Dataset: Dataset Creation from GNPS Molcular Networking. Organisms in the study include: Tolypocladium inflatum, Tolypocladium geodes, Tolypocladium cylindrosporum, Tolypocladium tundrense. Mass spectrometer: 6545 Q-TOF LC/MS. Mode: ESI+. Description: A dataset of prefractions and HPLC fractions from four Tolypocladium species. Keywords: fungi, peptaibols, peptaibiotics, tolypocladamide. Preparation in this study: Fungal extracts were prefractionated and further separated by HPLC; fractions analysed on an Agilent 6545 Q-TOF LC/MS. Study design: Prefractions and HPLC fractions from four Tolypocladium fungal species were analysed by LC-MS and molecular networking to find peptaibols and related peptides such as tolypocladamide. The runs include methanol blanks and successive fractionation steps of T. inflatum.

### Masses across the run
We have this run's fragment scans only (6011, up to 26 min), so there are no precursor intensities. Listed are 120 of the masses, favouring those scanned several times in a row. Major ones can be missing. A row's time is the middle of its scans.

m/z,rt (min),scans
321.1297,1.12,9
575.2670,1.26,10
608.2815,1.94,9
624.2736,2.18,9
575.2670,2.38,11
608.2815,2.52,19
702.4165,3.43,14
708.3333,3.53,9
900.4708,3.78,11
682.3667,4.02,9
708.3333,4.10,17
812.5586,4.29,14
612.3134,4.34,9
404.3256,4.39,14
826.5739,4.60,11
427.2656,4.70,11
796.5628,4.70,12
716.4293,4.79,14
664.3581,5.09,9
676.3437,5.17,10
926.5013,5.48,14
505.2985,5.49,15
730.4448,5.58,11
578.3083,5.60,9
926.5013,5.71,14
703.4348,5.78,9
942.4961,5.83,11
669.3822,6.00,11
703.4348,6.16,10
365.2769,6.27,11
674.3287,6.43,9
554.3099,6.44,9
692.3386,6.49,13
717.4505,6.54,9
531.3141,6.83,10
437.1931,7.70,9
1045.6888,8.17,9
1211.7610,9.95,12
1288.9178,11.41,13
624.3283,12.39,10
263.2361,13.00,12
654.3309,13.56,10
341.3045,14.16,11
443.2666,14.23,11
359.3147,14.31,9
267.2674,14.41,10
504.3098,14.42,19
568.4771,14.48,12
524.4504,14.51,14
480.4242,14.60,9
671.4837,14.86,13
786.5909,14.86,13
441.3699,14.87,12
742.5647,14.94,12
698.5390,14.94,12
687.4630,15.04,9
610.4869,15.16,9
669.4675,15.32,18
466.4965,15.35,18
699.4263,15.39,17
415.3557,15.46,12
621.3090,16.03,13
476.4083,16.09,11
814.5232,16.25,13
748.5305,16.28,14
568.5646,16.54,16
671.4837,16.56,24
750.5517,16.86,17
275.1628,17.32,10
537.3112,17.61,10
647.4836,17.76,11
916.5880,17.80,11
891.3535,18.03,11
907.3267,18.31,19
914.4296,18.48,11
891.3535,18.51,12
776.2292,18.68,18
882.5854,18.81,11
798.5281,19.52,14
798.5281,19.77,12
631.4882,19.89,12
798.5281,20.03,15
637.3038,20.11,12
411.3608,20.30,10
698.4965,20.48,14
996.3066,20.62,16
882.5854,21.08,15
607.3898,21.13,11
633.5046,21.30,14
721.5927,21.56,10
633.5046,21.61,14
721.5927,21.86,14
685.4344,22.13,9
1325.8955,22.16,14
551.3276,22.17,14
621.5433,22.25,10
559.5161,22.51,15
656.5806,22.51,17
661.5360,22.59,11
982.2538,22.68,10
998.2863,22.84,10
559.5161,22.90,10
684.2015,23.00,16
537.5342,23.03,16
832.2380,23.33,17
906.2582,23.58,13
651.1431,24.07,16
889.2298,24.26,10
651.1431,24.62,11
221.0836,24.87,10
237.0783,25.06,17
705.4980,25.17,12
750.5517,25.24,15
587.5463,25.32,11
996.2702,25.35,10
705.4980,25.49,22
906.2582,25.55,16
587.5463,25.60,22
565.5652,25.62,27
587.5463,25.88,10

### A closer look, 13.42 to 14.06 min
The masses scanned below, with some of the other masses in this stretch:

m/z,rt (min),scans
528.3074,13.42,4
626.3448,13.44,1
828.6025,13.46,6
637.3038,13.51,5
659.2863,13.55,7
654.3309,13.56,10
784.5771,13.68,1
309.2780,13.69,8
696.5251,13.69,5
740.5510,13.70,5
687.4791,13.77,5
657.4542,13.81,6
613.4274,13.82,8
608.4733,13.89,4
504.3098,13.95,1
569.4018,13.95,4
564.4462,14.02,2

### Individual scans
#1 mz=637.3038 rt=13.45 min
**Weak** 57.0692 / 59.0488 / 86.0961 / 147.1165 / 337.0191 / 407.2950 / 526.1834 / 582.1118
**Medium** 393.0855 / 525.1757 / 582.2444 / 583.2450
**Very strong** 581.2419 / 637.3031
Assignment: C33H51O8P2+; most likely C33H50O8P2 as [M+H]+. No structure assigned. A better scan would help confirm this. (p = 0.74).
Fragment ions: 59.0488 C3H7O+ | 393.0855 C15H23O8P2+ | 581.2419 C29H43O8P2+ loss of C4H8 | 637.3031 C33H51O8P2+ (precursor)
Possible structures for C33H50O8P2 [M+H]+ (probability): CC(C)(C)c1ccc(OP2(=O)OCC3(CO2)COP(=O)(Oc2ccc(C(C)(C)C)cc2C(C)(C)C)OC3)c(C(C)(C)C)c1, p=35% | something else, p=65%

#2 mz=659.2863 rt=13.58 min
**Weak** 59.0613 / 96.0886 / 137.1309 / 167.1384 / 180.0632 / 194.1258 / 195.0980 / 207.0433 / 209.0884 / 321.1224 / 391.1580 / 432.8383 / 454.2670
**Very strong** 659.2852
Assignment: Elutes with scan 1, and together they fit one molecule, C33H50O8P2, as [M+H]+ there and [M+Na]+ here. So this ion is probably C33H50NaO8P2+.

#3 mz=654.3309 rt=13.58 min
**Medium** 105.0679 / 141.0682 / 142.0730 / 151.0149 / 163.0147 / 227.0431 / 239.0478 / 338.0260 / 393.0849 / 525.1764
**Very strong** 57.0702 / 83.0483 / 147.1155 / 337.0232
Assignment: Appears at about the same time as scan 1, and the two masses fit one molecule, C33H50O8P2, as [M+H]+ there and [M+NH4]+ here. So this ion is probably C33H54NO8P2+.
Fragment ions: 57.0702 C4H9+ | 83.0483 C5H7O+ | 141.0682 C4H14O3P+ | 151.0149 C4H8O4P+ | 163.0147 C5H8O4P+ | 337.0232 C11H15O8P2+ | 393.0849 C15H23O8P2+ | 525.1764 C25H35O8P2+

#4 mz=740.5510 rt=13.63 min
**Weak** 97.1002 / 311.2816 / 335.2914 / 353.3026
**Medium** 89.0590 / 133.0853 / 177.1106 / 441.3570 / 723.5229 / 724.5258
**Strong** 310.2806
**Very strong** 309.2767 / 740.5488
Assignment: C38H78NO12+; most likely C38H74O12 as [M+NH4]+. No structure assigned. (p = 0.95). Class: Fatty Acyls.
Fragment ions: 89.0590 C4H9O2+ | 133.0853 C6H13O3+ | 309.2767 C20H37O2+ | 353.3026 C22H41O3+ | 723.5229 C38H75O12+ loss of NH3 | 740.5488 C38H78NO12+ (precursor)
Possible structures for C38H74O12 [M+NH4]+ (probability): CCCCCCCCC=CCCCCCCCC(=O)OCCOCCOCCOCCOCCOCCOCCOCCOCCOCCO (in silico), p=22% | something else, p=78%

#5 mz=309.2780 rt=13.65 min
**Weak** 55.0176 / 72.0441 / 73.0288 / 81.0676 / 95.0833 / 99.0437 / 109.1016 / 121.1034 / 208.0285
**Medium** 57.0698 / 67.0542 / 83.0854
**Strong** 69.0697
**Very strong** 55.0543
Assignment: Ion formula C20H37O2+; adduct and structure open. (p = 0.99). Class: Fatty Acyls.
Fragment ions: 55.0176 C3H3O+ | 55.0543 C4H7+ | 57.0698 C4H9+ | 67.0542 C5H7+ | 69.0697 C5H9+ | 83.0854 C6H11+

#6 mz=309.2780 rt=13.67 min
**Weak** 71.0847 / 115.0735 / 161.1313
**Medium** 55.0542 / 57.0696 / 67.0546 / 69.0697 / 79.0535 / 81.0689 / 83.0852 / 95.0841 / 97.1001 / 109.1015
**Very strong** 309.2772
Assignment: Ion formula C20H37O2+; adduct and structure open. (p = 1.00).
Fragment ions: 55.0542 C4H7+ | 57.0696 C4H9+ | 67.0546 C5H7+ | 69.0697 C5H9+ | 71.0847 C5H11+ | 79.0535 C6H7+ | 81.0689 C6H9+ | 83.0852 C6H11+ | 97.1001 C7H13+ | 109.1015 C8H13+ | 161.1313 C12H17+ | 309.2772 C20H37O2+ (precursor)

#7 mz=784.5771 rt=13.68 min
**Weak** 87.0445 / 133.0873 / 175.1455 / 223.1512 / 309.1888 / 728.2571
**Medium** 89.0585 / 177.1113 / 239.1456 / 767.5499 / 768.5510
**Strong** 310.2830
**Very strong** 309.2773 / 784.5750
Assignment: C40H82NO13+; most likely C40H78O13 as [M+NH4]+. No structure assigned. (p = 0.77).
Fragment ions: 87.0445 C4H7O2+ | 177.1113 C8H17O4+ | 309.2773 C20H37O2+ | 767.5499 C40H79O13+ loss of NH3 | 784.5750 C40H82NO13+ (precursor)
Possible structures for C40H78O13 [M+NH4]+ (probability): CCCCCCCCC=CCCCCCCCC(=O)OCCOCCOCCOCCOCCOCCOCCOCCOCCOCCOCCO (in silico), p=20% | something else, p=80%

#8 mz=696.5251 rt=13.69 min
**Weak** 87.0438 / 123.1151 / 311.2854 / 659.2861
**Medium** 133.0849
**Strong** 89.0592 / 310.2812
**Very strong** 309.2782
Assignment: Tentatively CCCCCCCCC=CCCCCCCCC(=O)OCCOCCOCCOCCOCCOCCOCCOCCOCCO or a related isomer (C36H70O11, [M+NH4]+). (p = 0.65). Class: Fatty Acyls.
Fragment ions: 89.0592 C4H9O2+ | 133.0849 C6H13O3+ | 309.2782 C20H37O2+

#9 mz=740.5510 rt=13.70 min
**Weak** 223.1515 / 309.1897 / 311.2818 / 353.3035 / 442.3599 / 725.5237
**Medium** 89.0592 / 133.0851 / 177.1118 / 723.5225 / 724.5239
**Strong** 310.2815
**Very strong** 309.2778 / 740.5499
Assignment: C38H78NO12+; most likely C38H74O12 as [M+NH4]+. No structure assigned. (p = 0.95).
Fragment ions: 89.0592 C4H9O2+ | 133.0851 C6H13O3+ | 177.1118 C8H17O4+ | 309.2778 C20H37O2+ | 353.3035 C22H41O3+ | 723.5225 C38H75O12+ loss of NH3 | 724.5239 C37H74NO12+ loss of CH4 | 740.5499 C38H78NO12+ (precursor)
Possible structures for C38H74O12 [M+NH4]+ (probability): CCCCCCCCC=CCCCCCCCC(=O)OCCOCCOCCOCCOCCOCCOCCOCCOCCOCCO (in silico), p=22% | something else, p=78%

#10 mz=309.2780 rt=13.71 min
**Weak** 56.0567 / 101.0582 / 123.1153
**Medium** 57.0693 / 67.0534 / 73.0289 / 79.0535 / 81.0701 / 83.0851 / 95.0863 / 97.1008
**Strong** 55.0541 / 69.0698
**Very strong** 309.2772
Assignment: Ion formula C20H37O2+; adduct and structure open. (p = 1.00).
Fragment ions: 55.0541 C4H7+ | 57.0693 C4H9+ | 67.0534 C5H7+ | 69.0698 C5H9+ | 73.0289 C3H5O2+ | 79.0535 C6H7+ | 81.0701 C6H9+ | 83.0851 C6H11+ | 95.0863 C7H11+ | 97.1008 C7H13+ | 309.2772 C20H37O2+ (precursor)

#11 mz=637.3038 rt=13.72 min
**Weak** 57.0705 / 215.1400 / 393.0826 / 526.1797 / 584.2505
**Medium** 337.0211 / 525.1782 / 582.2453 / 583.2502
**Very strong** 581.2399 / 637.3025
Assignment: Ion formula probably C23H46N6NaO13+. A better scan would help confirm this. (p = 0.81).
Fragment ions: 57.0705 C4H9+ | 525.1782 C15H30N6NaO13+ | 581.2399 C19H38N6NaO13+ loss of C4H8 | 637.3025 C23H46N6NaO13+ (precursor)

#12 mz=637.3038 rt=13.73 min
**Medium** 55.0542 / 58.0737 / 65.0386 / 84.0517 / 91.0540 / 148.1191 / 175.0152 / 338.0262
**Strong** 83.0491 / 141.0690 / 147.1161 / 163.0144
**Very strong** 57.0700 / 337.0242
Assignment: Tentatively CC(C)c1c(C(=O)Nc2ccccc2)c(-c2ccccc2)c(-c2ccc(F)cc2)n1CCC(O)CC(O)CC(=O)OC(C)(C)C (C37H43FN2O5, [M+Na]+). A better scan would help confirm this. (p = 0.66).
Fragment ions: 55.0542 C4H7+ | 57.0700 C4H9+ | 65.0386 C5H5+ | 83.0491 C5H7O+ | 91.0540 C7H7+ | 147.1161 C11H15+
Possible structures for C37H43FN2O5 [M+Na]+ (probability): CC(C)c1c(C(=O)Nc2ccccc2)c(-c2ccccc2)c(-c2ccc(F)cc2)n1CCC(O)CC(O)CC(=O)OC(C)(C)C, p=66% | something else, p=34%

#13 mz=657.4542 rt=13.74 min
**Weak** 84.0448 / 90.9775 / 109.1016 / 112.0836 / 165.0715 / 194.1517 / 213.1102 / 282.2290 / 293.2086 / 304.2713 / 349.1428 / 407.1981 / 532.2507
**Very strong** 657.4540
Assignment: Ion formula probably C34H66NaO10+. Another ion of the same compound would help confirm this.

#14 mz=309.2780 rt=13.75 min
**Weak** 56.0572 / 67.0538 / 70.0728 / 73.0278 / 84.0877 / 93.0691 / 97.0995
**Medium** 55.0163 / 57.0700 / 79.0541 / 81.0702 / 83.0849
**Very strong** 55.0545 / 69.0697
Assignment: C20H37O2+; most likely C20H36O2 as [M+H]+. No structure assigned. (p = 0.80).
Fragment ions: 55.0545 C4H7+ | 57.0700 C4H9+ | 69.0697 C5H9+ | 73.0278 C3H5O2+ | 79.0541 C6H7+ | 81.0702 C6H9+ | 83.0849 C6H11+
Possible structures for C20H36O2 [M+H]+ (probability): [(E)-heptadec-6-enyl] prop-2-enoate, C=CC(=O)OCCCCCC=CCCCCCCCCCC, p=20% | something else, p=80%

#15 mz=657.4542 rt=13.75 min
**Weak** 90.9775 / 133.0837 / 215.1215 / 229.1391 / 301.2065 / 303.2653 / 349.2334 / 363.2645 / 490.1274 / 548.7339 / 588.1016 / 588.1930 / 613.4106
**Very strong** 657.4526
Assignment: Ion formula probably C34H66NaO10+. Another ion of the same compound would help confirm this.

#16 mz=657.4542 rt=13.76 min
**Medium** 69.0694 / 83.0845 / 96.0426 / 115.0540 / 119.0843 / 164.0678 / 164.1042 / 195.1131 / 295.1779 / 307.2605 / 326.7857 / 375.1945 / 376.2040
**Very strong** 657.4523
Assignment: By mass alone: 115.0540 C9H7+, 83.0845 C6H11+, 69.0694 C5H9+.

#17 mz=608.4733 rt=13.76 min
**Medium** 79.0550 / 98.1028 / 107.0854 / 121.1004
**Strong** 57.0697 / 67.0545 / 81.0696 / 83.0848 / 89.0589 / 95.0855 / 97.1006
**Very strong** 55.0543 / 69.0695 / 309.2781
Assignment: C32H66NO9+; most likely C32H62O9 as [M+NH4]+. No structure assigned. (p = 0.88).
Fragment ions: 55.0543 C4H7+ | 57.0697 C4H9+ | 67.0545 C5H7+ | 69.0695 C5H9+ | 79.0550 C6H7+ | 81.0696 C6H9+ | 83.0848 C6H11+ | 95.0855 C7H11+ | 97.1006 C7H13+ | 107.0854 C8H11+ | 121.1004 C9H13+ | 309.2781 C20H37O2+
Possible structures for C32H62O9 [M+NH4]+ (probability): CCCCCCCCC=CCCCCCCCC(=O)OCCOCCOCCOCCOCCOCCOCCO (in silico), p=14% | something else, p=86%

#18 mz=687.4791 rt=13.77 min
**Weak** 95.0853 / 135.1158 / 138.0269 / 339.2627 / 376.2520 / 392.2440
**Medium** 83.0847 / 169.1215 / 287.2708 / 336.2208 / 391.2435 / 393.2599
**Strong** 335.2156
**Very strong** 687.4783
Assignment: By mass alone: 135.1158 C10H15+, 95.0853 C7H11+, 83.0847 C6H11+.

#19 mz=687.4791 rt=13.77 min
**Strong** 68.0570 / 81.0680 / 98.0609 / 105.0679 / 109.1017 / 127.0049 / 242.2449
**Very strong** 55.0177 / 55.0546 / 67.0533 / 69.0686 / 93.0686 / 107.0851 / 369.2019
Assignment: By mass alone: 109.1017 C8H13+, 107.0851 C8H11+, 98.0609 C5H8NO+, 67.0533 C5H7+, 55.0546 C4H7+, 55.0177 C3H3O+.

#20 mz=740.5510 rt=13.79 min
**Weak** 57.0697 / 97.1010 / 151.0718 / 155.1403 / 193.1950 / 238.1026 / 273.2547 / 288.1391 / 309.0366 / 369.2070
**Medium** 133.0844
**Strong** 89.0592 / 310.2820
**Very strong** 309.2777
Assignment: C38H78NO12+; most likely C38H74O12 as [M+NH4]+. No structure assigned. (p = 0.95). Class: Fatty Acyls.
Fragment ions: 89.0592 C4H9O2+ | 97.1010 C7H13+ | 309.2777 C20H37O2+
Possible structures for C38H74O12 [M+NH4]+ (probability): CCCCCCCCC=CCCCCCCCC(=O)OCCOCCOCCOCCOCCOCCOCCOCCOCCOCCO (in silico), p=22% | something else, p=78%

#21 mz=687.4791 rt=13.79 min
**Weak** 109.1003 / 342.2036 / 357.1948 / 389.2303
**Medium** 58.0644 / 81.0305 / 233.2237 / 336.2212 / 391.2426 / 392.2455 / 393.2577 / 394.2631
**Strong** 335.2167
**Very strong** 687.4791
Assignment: By mass alone: 109.1003 C8H13+, 58.0644 C3H8N+.

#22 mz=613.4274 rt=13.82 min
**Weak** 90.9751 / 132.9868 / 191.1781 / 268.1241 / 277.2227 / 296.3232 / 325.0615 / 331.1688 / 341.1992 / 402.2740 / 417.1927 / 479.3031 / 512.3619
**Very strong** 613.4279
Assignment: Elutes with scan 17, and the two masses fit one molecule, C32H62O9, as [M+NH4]+ there and [M+Na]+ here. That would make the ion C32H62NaO9+.

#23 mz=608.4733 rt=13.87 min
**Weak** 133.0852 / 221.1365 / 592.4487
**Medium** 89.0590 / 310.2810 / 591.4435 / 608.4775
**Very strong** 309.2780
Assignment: C32H66NO9+; most likely C32H62O9 as [M+NH4]+. No structure assigned. (p = 0.98).
Fragment ions: 309.2780 C20H37O2+ | 591.4435 C32H63O9+ loss of NH3 | 608.4775 C32H66NO9+ (precursor)
Possible structures for C32H62O9 [M+NH4]+ (probability): CCCCCCCCC=CCCCCCCCC(=O)OCCOCCOCCOCCOCCOCCOCCO (in silico), p=17% | something else, p=83%

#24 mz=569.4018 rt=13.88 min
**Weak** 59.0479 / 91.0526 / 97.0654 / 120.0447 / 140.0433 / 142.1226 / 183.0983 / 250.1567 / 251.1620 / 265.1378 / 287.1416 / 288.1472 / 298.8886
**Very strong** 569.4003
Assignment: Ion formula probably C30H58NaO8+. Another ion of the same compound would help confirm this. (p = 0.75).
Fragment ions: 97.0654 C6H9O+ | 183.0983 C8H16NaO3+ | 250.1567 C15H22O3+• | 251.1620 C13H24NaO3+ | 569.4003 C30H58NaO8+ (precursor)

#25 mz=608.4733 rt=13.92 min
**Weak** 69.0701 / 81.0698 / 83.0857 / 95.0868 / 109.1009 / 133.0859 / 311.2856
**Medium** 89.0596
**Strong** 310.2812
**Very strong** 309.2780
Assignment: C32H66NO9+; most likely C32H62O9 as [M+NH4]+. No structure assigned. (p = 1.00). Class: Fatty Acyls.
Fragment ions: 309.2780 C20H37O2+
Possible structures for C32H62O9 [M+NH4]+ (probability): CCCCCCCCC=CCCCCCCCC(=O)OCCOCCOCCOCCOCCOCCOCCO (in silico), p=17% | something else, p=83%

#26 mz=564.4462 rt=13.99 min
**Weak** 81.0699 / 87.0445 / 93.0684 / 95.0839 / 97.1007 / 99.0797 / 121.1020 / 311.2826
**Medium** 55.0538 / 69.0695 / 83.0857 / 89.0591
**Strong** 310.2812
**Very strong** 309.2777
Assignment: Tentatively CCCCCCCCC=CCCCCCCCC(=O)OCCOCCOCCOCCOCCOCCO or a related isomer (C30H58O8, [M+NH4]+). (p = 0.66). Class: Fatty Acyls.
Fragment ions: 55.0538 C4H7+ | 69.0695 C5H9+ | 83.0857 C6H11+ | 309.2777 C20H37O2+

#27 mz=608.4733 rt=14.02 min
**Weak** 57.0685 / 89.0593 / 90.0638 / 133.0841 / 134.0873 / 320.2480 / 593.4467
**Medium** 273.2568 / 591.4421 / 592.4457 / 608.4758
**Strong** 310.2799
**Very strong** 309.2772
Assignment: C32H66NO9+; most likely C32H62O9 as [M+NH4]+. No structure assigned. (p = 0.87). Class: Fatty Acyls. A better scan would help confirm this.
Fragment ions: 273.2568 C20H33+ | 309.2772 C20H37O2+ | 591.4421 C32H63O9+ loss of NH3 | 608.4758 C32H66NO9+ (precursor)
Possible structures for C32H62O9 [M+NH4]+ (probability): CCCCCCCCC=CCCCCCCCC(=O)OCCOCCOCCOCCOCCOCCOCCO (in silico), p=13% | something else, p=87%

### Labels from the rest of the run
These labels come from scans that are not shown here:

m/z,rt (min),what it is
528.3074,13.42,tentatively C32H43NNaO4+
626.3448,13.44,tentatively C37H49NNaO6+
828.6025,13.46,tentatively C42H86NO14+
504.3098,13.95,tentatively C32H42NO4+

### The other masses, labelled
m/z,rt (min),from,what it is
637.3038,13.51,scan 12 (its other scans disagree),"tentatively CC(C)c1c(C(=O)Nc2ccccc2)c(-c2ccccc2)c(-c2ccc(F)cc2)n1CCC(O)CC(O)CC(=O)OC(C)(C)C, C37H43FN2O5 [M+Na]+"
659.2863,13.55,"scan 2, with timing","tentatively C33H50NaO8P2+, though it may just be [M+2Na-H]+ of the molecule that gives 637.3038 (C37H43FN2O5)"
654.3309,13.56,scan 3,tentatively C33H54NO8P2+
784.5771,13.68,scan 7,probably C40H78O13 [M+NH4]+
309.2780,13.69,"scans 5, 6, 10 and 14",probably C20H36O2 [M+H]+
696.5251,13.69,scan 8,"tentatively CCCCCCCCC=CCCCCCCCC(=O)OCCOCCOCCOCCOCCOCCOCCOCCOCCO or an isomer, C36H70O11 [M+NH4]+, usually a lab contaminant"
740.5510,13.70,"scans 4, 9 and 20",probably C38H74O12 [M+NH4]+
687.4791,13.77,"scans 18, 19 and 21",unassigned
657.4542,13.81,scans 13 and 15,tentatively C34H66NaO10+
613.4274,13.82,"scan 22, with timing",probably [M+Na]+ of the molecule that gives 608.4733 (C32H62O9)
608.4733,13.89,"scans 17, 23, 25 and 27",probably C32H62O9 [M+NH4]+
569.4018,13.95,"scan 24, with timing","probably [M+Na]+ of the molecule that gives 564.4462 (tentatively CCCCCCCCC=CCCCCCCCC(=O)OCCOCCOCCOCCOCCOCCO or an isomer), usually a lab contaminant"
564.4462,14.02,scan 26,"tentatively CCCCCCCCC=CCCCCCCCC(=O)OCCOCCOCCOCCOCCOCCO or an isomer, C30H58O8 [M+NH4]+, usually a lab contaminant"

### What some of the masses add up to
- At 13.89 min, 2 masses probably come from one molecule, C32H62O9: 608.4733 [M+NH4]+ and 613.4274 [M+Na]+.
- At 14.02 min, 2 masses probably come from one molecule, tentatively CCCCCCCCC=CCCCCCCCC(=O)OCCOCCOCCOCCOCCOCCO or an isomer (C30H58O8), usually a lab contaminant: 564.4462 [M+NH4]+ and 569.4018 [M+Na]+.